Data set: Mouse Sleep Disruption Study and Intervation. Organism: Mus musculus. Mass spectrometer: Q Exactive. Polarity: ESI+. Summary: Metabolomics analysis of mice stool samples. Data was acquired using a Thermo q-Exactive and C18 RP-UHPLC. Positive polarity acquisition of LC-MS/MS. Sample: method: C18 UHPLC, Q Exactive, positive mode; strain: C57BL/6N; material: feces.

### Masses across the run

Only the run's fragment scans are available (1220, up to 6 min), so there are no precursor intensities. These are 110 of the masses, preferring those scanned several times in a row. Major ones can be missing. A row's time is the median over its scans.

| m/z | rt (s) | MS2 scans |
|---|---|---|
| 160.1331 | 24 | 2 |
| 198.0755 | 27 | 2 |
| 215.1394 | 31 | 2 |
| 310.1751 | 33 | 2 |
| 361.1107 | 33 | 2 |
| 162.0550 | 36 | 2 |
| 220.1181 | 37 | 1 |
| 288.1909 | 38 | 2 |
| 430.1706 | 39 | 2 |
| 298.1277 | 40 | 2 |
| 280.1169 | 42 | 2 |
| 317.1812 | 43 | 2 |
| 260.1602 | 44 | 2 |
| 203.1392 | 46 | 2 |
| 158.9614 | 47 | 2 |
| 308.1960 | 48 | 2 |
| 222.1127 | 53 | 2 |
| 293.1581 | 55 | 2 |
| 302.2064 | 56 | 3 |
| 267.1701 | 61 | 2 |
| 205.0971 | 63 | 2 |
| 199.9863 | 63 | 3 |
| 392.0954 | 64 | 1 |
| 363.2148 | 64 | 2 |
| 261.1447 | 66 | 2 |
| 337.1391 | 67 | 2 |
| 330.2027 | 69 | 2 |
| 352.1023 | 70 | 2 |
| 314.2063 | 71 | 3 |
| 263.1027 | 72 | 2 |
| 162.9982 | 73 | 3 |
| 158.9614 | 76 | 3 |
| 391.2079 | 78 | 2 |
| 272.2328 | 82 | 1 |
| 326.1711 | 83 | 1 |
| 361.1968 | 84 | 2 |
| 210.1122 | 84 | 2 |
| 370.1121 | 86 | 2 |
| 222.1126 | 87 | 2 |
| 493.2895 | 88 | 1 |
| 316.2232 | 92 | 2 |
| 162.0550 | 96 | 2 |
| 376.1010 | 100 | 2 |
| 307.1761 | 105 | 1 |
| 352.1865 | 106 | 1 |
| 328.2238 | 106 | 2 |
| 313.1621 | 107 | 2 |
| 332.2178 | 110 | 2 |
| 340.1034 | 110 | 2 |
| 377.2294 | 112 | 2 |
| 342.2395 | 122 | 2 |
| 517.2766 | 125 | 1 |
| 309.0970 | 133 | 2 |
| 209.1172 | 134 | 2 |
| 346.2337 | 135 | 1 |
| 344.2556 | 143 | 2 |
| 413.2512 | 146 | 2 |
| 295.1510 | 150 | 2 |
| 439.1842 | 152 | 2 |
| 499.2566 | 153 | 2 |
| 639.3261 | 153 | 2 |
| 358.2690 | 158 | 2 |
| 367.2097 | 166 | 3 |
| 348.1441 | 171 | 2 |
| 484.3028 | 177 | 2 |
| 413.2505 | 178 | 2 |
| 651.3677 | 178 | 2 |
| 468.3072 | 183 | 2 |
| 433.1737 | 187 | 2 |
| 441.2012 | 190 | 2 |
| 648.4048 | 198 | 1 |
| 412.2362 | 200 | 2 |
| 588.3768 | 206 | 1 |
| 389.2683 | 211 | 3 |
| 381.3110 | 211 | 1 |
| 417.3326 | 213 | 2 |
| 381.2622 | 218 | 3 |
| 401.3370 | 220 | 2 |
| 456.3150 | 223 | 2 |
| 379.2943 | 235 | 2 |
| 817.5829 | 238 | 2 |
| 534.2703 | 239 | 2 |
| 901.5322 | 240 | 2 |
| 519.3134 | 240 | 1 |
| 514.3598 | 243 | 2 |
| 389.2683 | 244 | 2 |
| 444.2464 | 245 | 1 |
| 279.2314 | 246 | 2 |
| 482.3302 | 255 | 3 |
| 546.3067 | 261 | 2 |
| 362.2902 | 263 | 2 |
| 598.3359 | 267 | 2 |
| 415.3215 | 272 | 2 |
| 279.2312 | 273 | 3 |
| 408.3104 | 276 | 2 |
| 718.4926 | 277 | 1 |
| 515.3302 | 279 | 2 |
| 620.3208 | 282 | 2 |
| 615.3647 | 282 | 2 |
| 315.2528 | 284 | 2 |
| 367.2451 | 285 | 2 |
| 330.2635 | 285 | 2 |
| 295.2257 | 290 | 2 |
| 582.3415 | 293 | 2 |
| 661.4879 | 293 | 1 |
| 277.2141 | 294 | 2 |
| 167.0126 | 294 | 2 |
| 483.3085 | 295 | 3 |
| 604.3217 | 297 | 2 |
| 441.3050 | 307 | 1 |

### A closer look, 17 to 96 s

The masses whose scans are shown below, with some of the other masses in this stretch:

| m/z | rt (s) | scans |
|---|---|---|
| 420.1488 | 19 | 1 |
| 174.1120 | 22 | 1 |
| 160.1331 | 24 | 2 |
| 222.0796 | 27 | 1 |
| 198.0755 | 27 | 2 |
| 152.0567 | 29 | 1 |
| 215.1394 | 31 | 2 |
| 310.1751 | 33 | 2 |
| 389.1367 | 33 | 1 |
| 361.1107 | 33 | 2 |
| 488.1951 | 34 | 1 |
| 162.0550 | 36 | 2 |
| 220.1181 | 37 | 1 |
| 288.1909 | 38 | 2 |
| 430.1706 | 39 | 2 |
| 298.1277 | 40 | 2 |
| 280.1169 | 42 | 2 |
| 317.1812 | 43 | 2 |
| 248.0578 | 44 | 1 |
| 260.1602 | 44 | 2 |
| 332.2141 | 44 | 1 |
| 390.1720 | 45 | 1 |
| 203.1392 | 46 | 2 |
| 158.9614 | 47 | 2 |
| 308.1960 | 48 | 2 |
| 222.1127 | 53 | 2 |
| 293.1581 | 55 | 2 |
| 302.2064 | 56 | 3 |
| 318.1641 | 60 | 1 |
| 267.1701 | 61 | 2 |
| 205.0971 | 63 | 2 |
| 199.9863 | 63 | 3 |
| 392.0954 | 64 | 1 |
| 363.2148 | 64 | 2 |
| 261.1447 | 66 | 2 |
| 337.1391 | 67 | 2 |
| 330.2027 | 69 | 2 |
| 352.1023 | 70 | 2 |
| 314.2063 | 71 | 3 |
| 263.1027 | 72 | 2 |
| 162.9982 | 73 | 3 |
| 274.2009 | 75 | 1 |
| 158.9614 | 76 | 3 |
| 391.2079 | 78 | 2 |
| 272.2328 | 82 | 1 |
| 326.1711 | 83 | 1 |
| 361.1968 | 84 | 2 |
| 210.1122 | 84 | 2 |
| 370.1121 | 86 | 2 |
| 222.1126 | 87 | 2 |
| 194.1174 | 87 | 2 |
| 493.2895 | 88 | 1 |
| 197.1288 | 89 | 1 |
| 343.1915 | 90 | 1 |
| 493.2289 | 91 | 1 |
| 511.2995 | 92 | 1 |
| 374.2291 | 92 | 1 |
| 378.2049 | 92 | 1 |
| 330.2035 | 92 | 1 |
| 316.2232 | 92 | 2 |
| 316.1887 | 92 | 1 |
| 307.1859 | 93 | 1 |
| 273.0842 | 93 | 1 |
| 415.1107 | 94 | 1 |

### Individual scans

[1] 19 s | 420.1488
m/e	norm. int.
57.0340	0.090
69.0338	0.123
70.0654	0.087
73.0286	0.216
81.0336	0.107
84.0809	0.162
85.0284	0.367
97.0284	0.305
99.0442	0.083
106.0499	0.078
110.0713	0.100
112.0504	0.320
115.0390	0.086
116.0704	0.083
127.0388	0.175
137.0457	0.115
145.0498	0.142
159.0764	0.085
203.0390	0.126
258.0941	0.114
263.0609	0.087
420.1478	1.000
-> Fragments with one fitting formula: 116.0704 C5H10NO2+, 115.0390 C5H7O3+, 106.0499 C3H8NO3+, 85.0284 C4H5O2+, 84.0809 C5H10N+, 73.0286 C3H5O2+, 70.0654 C4H8N+, 57.0340 C3H5O+. Often a marker: 84.0809 (lysine or pipecolate immonium), 70.0654 (proline immonium); isomers are possible.

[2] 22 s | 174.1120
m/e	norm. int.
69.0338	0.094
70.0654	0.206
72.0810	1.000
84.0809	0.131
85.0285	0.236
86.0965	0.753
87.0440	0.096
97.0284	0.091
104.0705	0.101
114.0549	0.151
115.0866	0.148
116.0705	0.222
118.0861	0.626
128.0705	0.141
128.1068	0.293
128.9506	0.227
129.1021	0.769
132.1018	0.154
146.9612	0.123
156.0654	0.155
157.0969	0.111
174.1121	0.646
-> C8H16NO3+; most likely C8H15NO3 as [M+H]+. No structure assigned. Likely class: Carboxylic acids and derivatives.
Peak assignments: 174.1121 C8H16NO3+ precursor; 132.1018 C6H14NO2+ loss of C2H2O; 128.1068 C7H14NO+ loss of CH2O2; 128.0705 C6H10NO2+ loss of C2H6O; 118.0861 C5H12NO2+ loss of C3H4O; 116.0705 C5H10NO2+ loss of C3H6O; 114.0549 C5H8NO2+ loss of C3H8O; 104.0705 C4H10NO2+ loss of C4H6O; 97.0284 C5H5O2+; 87.0440 C4H7O2+ loss of C4H9NO; 86.0965 C5H12N+ loss of C3H4O3; 85.0285 C4H5O2+ loss of C4H11NO; 84.0809 C5H10N+ loss of C3H6O3; 72.0810 C4H10N+; 70.0654 C4H8N+; 69.0338 C4H5O+

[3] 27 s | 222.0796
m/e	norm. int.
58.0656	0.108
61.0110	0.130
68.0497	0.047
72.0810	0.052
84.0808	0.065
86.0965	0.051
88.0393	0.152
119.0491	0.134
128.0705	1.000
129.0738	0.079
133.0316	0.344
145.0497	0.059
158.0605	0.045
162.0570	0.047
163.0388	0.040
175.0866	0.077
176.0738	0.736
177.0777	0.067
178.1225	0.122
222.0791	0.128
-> C8H16NO4S+; most likely C8H15NO4S as [M+H]+. No structure assigned. Likely class: Carboxylic acids and derivatives.
Peak assignments: 222.0791 C8H16NO4S+ precursor; 176.0738 C7H14NO2S+ loss of CH2O2; 145.0497 C6H9O4+ loss of C2H7NS; 133.0316 C5H9O2S+ loss of C3H7NO2; 128.0705 C6H10NO2+ loss of C2H6O2S; 119.0491 C8H7O+; 88.0393 C3H6NO2+; 86.0965 C5H12N+; 84.0808 C5H10N+; 72.0810 C4H10N+; 68.0497 C4H6N+; 61.0110 C2H5S+; 58.0656 C3H8N+

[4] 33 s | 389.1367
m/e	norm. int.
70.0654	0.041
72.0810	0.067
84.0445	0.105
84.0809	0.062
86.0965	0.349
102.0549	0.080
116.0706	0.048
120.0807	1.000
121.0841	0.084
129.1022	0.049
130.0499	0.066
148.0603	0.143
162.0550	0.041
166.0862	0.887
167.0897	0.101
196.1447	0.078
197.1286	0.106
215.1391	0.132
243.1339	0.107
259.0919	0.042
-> Fragments with one fitting formula: 130.0499 C5H8NO3+, 120.0807 C8H10N+, 102.0549 C4H8NO2+, 86.0965 C5H12N+, 84.0809 C5H10N+, 84.0445 C4H6NO+, 72.0810 C4H10N+. Often a marker: 120.0807 (phenylalanine immonium), 86.0965 (leucine or isoleucine immonium); isomers are possible. Ranked ion formulas (unconfirmed): C16H25N2O7S+ 0.18.

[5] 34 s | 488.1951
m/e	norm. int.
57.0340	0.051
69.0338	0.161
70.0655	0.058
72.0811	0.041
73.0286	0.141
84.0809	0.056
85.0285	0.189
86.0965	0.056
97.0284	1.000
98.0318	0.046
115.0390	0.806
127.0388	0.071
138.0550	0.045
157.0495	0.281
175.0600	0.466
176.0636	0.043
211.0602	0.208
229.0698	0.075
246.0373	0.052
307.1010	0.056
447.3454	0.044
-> C18H34NO14+; most likely C18H30O14 as [M+NH4]+. No structure assigned. Likely class: Organooxygen compounds.
Peak assignments: 307.1010 C12H19O9+; 229.0698 C10H13O6+; 211.0602 C10H11O5+; 175.0600 C7H11O5+; 157.0495 C7H9O4+; 127.0388 C6H7O3+; 115.0390 C5H7O3+; 97.0284 C5H5O2+; 85.0285 C4H5O2+; 73.0286 C3H5O2+; 69.0338 C4H5O+; 57.0340 C3H5O+

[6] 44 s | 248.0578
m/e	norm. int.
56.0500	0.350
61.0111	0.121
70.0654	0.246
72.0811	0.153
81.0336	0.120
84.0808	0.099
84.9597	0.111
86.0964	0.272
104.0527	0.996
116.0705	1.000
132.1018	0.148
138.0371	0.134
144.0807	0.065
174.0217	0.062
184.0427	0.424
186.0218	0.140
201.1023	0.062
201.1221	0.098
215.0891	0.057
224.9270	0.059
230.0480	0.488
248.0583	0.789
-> The ion is C9H14NO5S+.
Peak assignments: 248.0583 C9H14NO5S+ precursor; 230.0480 C9H12NO4S+ loss of H2O; 186.0218 C7H8NO3S+ loss of C2H6O2; 184.0427 C8H10NO2S+ loss of CH2O2 + H2O; 174.0217 C6H8NO3S+ loss of C3H6O2; 138.0371 C7H8NS+; 132.1018 C6H14NO2+; 116.0705 C5H10NO2+; 104.0527 C4H10NS+; 86.0964 C5H12N+; 84.0808 C5H10N+; 81.0336 C5H5O+; 72.0811 C4H10N+; 70.0654 C4H8N+; 61.0111 C2H5S+; 56.0500 C3H6N+

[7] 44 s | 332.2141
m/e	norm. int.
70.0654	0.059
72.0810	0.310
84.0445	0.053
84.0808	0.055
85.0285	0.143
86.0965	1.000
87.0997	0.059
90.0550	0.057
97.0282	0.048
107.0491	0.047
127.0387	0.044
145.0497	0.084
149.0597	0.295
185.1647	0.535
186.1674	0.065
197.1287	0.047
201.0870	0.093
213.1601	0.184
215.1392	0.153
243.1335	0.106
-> Fragments with one fitting formula: 90.0550 C3H8NO2+, 86.0965 C5H12N+, 85.0285 C4H5O2+, 84.0808 C5H10N+, 84.0445 C4H6NO+, 72.0810 C4H10N+, 70.0654 C4H8N+. Often a marker: 86.0965 (leucine or isoleucine immonium); isomers are possible.

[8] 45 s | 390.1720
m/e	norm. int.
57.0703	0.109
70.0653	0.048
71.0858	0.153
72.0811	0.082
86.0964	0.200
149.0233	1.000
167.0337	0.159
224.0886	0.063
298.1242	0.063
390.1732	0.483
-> C17H28NO9+; most likely C17H24O9 as [M+NH4]+. No structure assigned.
Peak assignments: 390.1732 C17H28NO9+ precursor; 167.0337 C8H7O4+; 149.0233 C8H5O3+; 71.0858 C5H11+; 57.0703 C4H9+

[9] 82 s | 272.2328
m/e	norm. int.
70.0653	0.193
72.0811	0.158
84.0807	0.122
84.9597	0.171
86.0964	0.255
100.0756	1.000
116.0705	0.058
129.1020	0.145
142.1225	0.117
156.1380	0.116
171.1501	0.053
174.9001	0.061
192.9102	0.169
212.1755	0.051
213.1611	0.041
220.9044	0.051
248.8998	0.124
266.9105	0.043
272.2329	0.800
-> The ion is C14H30N3O2+.
Peak assignments: 272.2329 C14H30N3O2+ precursor; 213.1611 C11H21N2O2+ loss of C3H9N; 212.1755 C11H22N3O+ loss of C3H8O; 171.1501 C9H19N2O+; 156.1380 C9H18NO+; 142.1225 C8H16NO+; 129.1020 C6H13N2O+; 116.0705 C5H10NO2+; 100.0756 C5H10NO+; 86.0964 C5H12N+; 84.0807 C5H10N+; 72.0811 C4H10N+; 70.0653 C4H8N+

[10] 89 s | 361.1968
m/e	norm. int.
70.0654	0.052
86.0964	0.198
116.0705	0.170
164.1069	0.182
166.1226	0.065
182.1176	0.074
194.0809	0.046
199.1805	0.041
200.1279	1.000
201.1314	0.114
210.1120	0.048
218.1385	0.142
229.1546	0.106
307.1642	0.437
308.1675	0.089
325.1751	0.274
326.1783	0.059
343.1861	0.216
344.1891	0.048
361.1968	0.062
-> C16H29N2O7+; most likely C16H28N2O7 as [M+H]+. No structure assigned. Likely class: Carboxylic acids and derivatives.
Peak assignments: 361.1968 C16H29N2O7+ precursor; 343.1861 C16H27N2O6+ loss of H2O; 325.1751 C16H25N2O5+ loss of 2 H2O; 307.1642 C16H23N2O4+ loss of 3 H2O; 229.1546 C11H21N2O3+; 218.1385 C10H20NO4+; 210.1120 C11H16NO3+; 200.1279 C10H18NO3+; 199.1805 C11H23N2O+; 194.0809 C10H12NO3+; 182.1176 C10H16NO2+; 166.1226 C10H16NO+; 164.1069 C10H14NO+; 116.0705 C5H10NO2+; 86.0964 C5H12N+; 70.0654 C4H8N+

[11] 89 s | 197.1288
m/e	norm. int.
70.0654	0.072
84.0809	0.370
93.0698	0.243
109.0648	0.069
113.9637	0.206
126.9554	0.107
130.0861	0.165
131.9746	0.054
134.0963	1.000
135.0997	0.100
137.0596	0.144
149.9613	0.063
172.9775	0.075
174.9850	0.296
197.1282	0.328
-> Tentatively alpha-Amino-1H-pyrrole-1-hexanoic acid, NC(CCCCn1cccc1)C(=O)O (C10H16N2O2, [M+H]+). Likely class: Carboxylic acids and derivatives.
Peak assignments: 197.1282 C10H17N2O2+ precursor; 137.0596 C8H9O2+ loss of C2H8N2; 134.0963 C9H12N+ loss of CH5NO2; 130.0861 C6H12NO2+ loss of C4H5N; 109.0648 C7H9O+ loss of C3H8N2O; 93.0698 C7H9+; 84.0809 C5H10N+; 70.0654 C4H8N+
Candidates for C10H16N2O2 [M+H]+, with the chance of each: 0.58 alpha-Amino-1H-pyrrole-1-hexanoic acid, NC(CCCCn1cccc1)C(=O)O; 0.06 Amyclenomycin, NC1C=CC(CCC(N)C(=O)O)C=C1; 0.36 other

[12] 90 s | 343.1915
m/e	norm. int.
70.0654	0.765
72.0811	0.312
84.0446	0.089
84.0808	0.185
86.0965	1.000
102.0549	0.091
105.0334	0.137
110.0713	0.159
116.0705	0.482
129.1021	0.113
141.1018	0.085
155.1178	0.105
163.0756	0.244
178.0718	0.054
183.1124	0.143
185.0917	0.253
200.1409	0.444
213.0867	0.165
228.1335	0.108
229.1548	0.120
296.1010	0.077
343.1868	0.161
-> Fragments with one fitting formula: 116.0705 C5H10NO2+, 102.0549 C4H8NO2+, 86.0965 C5H12N+, 84.0808 C5H10N+, 84.0446 C4H6NO+, 72.0811 C4H10N+, 70.0654 C4H8N+. Often a marker: 86.0965 (leucine or isoleucine immonium), 84.0808 (lysine or pipecolate immonium), 70.0654 (proline immonium); isomers are possible.

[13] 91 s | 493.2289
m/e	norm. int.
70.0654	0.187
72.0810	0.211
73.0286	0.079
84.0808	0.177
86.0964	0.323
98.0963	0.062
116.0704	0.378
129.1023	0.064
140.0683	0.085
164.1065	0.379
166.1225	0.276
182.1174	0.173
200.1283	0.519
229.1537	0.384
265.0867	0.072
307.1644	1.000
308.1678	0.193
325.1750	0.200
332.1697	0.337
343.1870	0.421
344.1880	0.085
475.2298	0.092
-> Ion formula probably C23H33N4O8+. Another ion of the same compound would help confirm this.
Peak assignments: 343.1870 C16H27N2O6+; 332.1697 C15H26NO7+; 325.1750 C16H25N2O5+; 307.1644 C16H23N2O4+; 265.0867 C17H13O3+; 229.1537 C11H21N2O3+; 200.1283 C10H18NO3+; 182.1174 C10H16NO2+; 166.1225 C10H16NO+; 164.1065 C10H14NO+; 129.1023 C6H13N2O+; 116.0704 C5H10NO2+; 98.0963 C6H12N+; 86.0964 C5H12N+; 84.0808 C5H10N+; 73.0286 C3H5O2+; 72.0810 C4H10N+; 70.0654 C4H8N+

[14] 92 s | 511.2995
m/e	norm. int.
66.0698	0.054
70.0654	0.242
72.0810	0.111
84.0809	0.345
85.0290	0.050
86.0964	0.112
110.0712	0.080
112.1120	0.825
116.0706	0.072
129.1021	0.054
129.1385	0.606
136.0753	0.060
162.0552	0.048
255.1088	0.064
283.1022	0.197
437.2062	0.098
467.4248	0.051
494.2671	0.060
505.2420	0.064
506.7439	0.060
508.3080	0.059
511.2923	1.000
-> Fragments with one fitting formula: 129.1385 C7H17N2+, 116.0706 C5H10NO2+, 112.1120 C7H14N+, 86.0964 C5H12N+, 85.0290 C4H5O2+, 84.0809 C5H10N+, 72.0810 C4H10N+, 70.0654 C4H8N+. Often a marker: 84.0809 (lysine or pipecolate immonium), 70.0654 (proline immonium); isomers are possible.

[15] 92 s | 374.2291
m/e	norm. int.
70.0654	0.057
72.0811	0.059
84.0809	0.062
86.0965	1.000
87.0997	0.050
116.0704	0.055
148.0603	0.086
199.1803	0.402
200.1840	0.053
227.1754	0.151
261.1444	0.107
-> Tentatively Ile-Ile-Glu, CCC(C)C(N)C(=O)NC(C(=O)NC(CCC(=O)O)C(=O)O)C(C)CC or a related isomer (C17H31N3O6, [M+H]+).
Peak assignments: 261.1444 C11H21N2O5+; 227.1754 C12H23N2O2+; 199.1803 C11H23N2O+; 148.0603 C5H10NO4+; 116.0704 C5H10NO2+; 86.0965 C5H12N+; 84.0809 C5H10N+; 72.0811 C4H10N+; 70.0654 C4H8N+
Candidates for C17H31N3O6 [M+H]+, with the chance of each: 0.17 Ile-Ile-Glu, CCC(C)C(N)C(=O)NC(C(=O)NC(CCC(=O)O)C(=O)O)C(C)CC; 0.10 Leu-Leu-Glu, CC(C)CC(N)C(=O)NC(CC(C)C)C(=O)NC(CCC(=O)O)C(=O)O; 0.07 Ile-Leu-Glu, CCC(C)C(N)C(=O)NC(CC(C)C)C(=O)NC(CCC(=O)O)C(=O)O; 0.05 Leu-Ile-Glu, CCC(C)C(NC(=O)C(N)CC(C)C)C(=O)NC(CCC(=O)O)C(=O)O; 0.61 other

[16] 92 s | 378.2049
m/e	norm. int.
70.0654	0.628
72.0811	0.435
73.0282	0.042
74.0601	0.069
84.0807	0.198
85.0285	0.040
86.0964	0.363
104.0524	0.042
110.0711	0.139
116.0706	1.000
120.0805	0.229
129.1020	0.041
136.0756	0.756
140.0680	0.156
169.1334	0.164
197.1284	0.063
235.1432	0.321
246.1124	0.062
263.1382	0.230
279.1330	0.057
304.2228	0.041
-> Fragments with one fitting formula: 120.0805 C8H10N+, 116.0706 C5H10NO2+, 86.0964 C5H12N+, 84.0807 C5H10N+, 74.0601 C3H8NO+, 72.0811 C4H10N+, 70.0654 C4H8N+. Often a marker: 120.0805 (phenylalanine immonium), 86.0964 (leucine or isoleucine immonium), 84.0807 (lysine or pipecolate immonium); isomers are possible. Ranked ion formulas (unconfirmed): C16H32N3O5S+ 0.15.

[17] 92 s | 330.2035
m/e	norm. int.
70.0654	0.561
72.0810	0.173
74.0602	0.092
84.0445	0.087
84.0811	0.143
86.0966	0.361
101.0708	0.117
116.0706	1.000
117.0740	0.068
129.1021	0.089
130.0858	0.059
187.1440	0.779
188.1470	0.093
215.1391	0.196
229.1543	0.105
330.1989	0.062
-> C15H28N3O5+; most likely C15H27N3O5 as [M+H]+. No structure assigned. Likely class: Carboxylic acids and derivatives.
Peak assignments: 330.1989 C15H28N3O5+ precursor; 229.1543 C11H21N2O3+; 215.1391 C10H19N2O3+; 187.1440 C9H19N2O2+; 130.0858 C6H12NO2+; 129.1021 C6H13N2O+; 116.0706 C5H10NO2+; 101.0708 C4H9N2O+; 86.0966 C5H12N+; 84.0811 C5H10N+; 84.0445 C4H6NO+; 74.0602 C3H8NO+; 72.0810 C4H10N+; 70.0654 C4H8N+
Candidates for C15H27N3O5 [M+H]+, with the chance of each: 0.17 Thr-Ile-Pro, CCC(C)C(NC(=O)C(N)C(C)O)C(=O)N1CCCC1C(=O)O; 0.09 Thr-Leu-Pro, CC(C)CC(NC(=O)C(N)C(C)O)C(=O)N1CCCC1C(=O)O; 0.74 other

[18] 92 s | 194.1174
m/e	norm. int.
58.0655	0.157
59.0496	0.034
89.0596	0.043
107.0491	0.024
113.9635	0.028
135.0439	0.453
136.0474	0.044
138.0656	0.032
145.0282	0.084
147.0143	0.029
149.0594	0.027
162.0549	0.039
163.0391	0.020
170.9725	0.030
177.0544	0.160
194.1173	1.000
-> Ion formula probably C11H16NO2+.
Peak assignments: 194.1173 C11H16NO2+ precursor; 149.0594 C9H9O2+ loss of C2H7N; 135.0439 C8H7O2+ loss of C3H9N; 107.0491 C7H7O+ loss of C4H9NO; 59.0496 C3H7O+; 58.0655 C3H8N+
Candidates for C11H16NO2 [M]+, with the chance of each: 0.16 (4-carboxyphenyl)methyl-trimethylazanium, C[N+](C)(C)Cc1ccc(C(=O)O)cc1; 0.84 other

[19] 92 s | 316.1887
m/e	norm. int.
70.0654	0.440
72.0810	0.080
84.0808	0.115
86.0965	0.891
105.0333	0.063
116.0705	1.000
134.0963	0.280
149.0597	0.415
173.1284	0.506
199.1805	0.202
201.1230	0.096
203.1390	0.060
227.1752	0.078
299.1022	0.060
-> C14H26N3O5+; most likely C14H25N3O5 as [M+H]+. No structure assigned. Likely class: Carboxylic acids and derivatives.
Peak assignments: 227.1752 C12H23N2O2+ loss of C2H3NO3; 203.1390 C9H19N2O3+; 201.1230 C9H17N2O3+; 199.1805 C11H23N2O+; 173.1284 C8H17N2O2+; 149.0597 C9H9O2+; 134.0963 C9H12N+; 116.0705 C5H10NO2+; 105.0333 C7H5O+; 86.0965 C5H12N+; 84.0808 C5H10N+; 72.0810 C4H10N+; 70.0654 C4H8N+
Candidates for C14H25N3O5 [M+H]+, with the chance of each: 0.17 Ser-Ile-Pro, CCC(C)C(NC(=O)C(N)CO)C(=O)N1CCCC1C(=O)O; 0.05 Ser-Leu-Pro, CC(C)CC(NC(=O)C(N)CO)C(=O)N1CCCC1C(=O)O; 0.05 Ile-Ser-Pro, CCC(C)C(N)C(=O)NC(CO)C(=O)N1CCCC1C(=O)O; 0.73 other

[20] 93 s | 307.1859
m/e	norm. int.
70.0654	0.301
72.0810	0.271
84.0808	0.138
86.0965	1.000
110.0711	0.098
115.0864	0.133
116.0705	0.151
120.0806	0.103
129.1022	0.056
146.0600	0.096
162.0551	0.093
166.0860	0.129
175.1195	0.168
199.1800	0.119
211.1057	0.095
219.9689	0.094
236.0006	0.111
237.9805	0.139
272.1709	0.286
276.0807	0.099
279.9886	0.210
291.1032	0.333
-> Fragments with one fitting formula: 116.0705 C5H10NO2+, 115.0864 C5H11N2O+, 86.0965 C5H12N+, 84.0808 C5H10N+, 72.0810 C4H10N+, 70.0654 C4H8N+. Often a marker: 86.0965 (leucine or isoleucine immonium), 70.0654 (proline immonium); isomers are possible.

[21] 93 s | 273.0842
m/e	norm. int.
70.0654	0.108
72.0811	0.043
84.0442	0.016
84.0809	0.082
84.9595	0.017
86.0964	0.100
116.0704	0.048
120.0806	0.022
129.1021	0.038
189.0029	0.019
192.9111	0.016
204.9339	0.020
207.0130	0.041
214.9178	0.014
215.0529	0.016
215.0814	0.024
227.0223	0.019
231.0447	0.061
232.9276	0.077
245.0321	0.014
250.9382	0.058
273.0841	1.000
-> Ion formula probably C12H14N2NaO4+. Another ion of the same compound would help confirm this.

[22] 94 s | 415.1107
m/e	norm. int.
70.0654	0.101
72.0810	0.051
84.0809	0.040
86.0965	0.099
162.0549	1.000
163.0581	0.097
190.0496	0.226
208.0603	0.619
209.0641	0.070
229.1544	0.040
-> Ion formula probably C20H19N2O8+.
Peak assignments: 208.0603 C10H10NO4+; 190.0496 C10H8NO3+; 162.0549 C9H8NO2+; 84.0809 C5H10N+; 72.0810 C4H10N+; 70.0654 C4H8N+

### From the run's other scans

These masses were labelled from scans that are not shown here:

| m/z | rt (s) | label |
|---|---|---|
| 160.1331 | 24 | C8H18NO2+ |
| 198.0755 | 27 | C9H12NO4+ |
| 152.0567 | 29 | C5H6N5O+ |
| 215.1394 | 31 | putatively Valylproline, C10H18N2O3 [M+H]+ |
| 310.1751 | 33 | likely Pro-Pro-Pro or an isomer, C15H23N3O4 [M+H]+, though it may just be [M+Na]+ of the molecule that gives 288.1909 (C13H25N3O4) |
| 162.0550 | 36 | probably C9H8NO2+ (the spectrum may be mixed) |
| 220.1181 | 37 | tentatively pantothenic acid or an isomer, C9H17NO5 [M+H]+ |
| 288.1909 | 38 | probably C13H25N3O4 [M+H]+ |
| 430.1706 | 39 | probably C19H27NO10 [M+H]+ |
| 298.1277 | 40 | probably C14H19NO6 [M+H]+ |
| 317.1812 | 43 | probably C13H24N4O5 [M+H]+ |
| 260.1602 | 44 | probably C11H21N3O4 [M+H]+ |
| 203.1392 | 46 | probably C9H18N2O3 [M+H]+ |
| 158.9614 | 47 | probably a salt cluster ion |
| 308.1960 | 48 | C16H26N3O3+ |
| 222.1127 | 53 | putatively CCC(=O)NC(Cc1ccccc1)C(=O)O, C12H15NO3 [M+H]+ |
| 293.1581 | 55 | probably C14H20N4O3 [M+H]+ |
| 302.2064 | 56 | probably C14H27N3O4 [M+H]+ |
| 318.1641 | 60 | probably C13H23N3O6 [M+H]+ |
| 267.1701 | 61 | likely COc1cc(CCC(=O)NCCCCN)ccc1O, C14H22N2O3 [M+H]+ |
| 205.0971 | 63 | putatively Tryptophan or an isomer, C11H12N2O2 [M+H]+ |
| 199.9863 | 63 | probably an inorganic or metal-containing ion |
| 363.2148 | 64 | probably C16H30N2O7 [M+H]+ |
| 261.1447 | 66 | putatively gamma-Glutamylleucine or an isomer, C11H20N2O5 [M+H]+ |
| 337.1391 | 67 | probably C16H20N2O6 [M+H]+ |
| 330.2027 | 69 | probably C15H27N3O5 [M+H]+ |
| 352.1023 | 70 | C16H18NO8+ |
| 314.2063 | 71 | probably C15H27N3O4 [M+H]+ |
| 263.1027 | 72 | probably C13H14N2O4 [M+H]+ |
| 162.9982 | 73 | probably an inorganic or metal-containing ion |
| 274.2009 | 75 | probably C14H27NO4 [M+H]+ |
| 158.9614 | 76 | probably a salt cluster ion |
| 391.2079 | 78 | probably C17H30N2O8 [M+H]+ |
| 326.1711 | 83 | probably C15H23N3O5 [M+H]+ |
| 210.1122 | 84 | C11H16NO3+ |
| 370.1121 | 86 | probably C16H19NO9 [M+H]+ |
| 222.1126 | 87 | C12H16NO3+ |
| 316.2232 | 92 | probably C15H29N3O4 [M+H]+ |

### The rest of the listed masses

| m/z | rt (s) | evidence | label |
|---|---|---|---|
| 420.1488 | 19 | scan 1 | not assigned |
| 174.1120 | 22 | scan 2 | probably C8H15NO3 [M+H]+ |
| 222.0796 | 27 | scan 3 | probably C8H15NO4S [M+H]+ |
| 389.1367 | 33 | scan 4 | not assigned |
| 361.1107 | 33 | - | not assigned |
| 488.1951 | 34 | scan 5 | probably C18H30O14 [M+NH4]+ |
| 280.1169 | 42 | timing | probably [M+H-H2O]+ of the molecule that gives 298.1277 (C14H19NO6) |
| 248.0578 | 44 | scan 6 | C9H14NO5S+ |
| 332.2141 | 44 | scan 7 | not assigned |
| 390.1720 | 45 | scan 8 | probably C17H24O9 [M+NH4]+ |
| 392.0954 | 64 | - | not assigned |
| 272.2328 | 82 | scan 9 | C14H30N3O2+ |
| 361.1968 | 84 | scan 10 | probably C16H28N2O7 [M+H]+ |
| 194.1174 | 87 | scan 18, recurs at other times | tentatively C11H16NO2+ (perhaps background, or a peak's tail) |
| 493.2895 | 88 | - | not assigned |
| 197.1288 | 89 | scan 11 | tentatively alpha-Amino-1H-pyrrole-1-hexanoic acid, C10H16N2O2 [M+H]+ |
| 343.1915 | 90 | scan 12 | not assigned |
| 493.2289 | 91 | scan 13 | tentatively C23H33N4O8+ |
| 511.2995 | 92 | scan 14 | not assigned |
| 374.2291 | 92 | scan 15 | tentatively Ile-Ile-Glu or an isomer, C17H31N3O6 [M+H]+ |
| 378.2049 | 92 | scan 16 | not assigned |
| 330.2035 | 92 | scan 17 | probably C15H27N3O5 [M+H]+ |
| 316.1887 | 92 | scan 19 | probably C14H25N3O5 [M+H]+ |
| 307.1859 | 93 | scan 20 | not assigned |
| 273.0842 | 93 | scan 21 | tentatively C12H14N2NaO4+ |
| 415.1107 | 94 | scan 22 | tentatively C20H19N2O8+ |

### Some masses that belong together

- At 40 s, 2 masses probably come from one molecule, C14H19NO6: 298.1277 [M+H]+ and 280.1169 [M+H-H2O]+.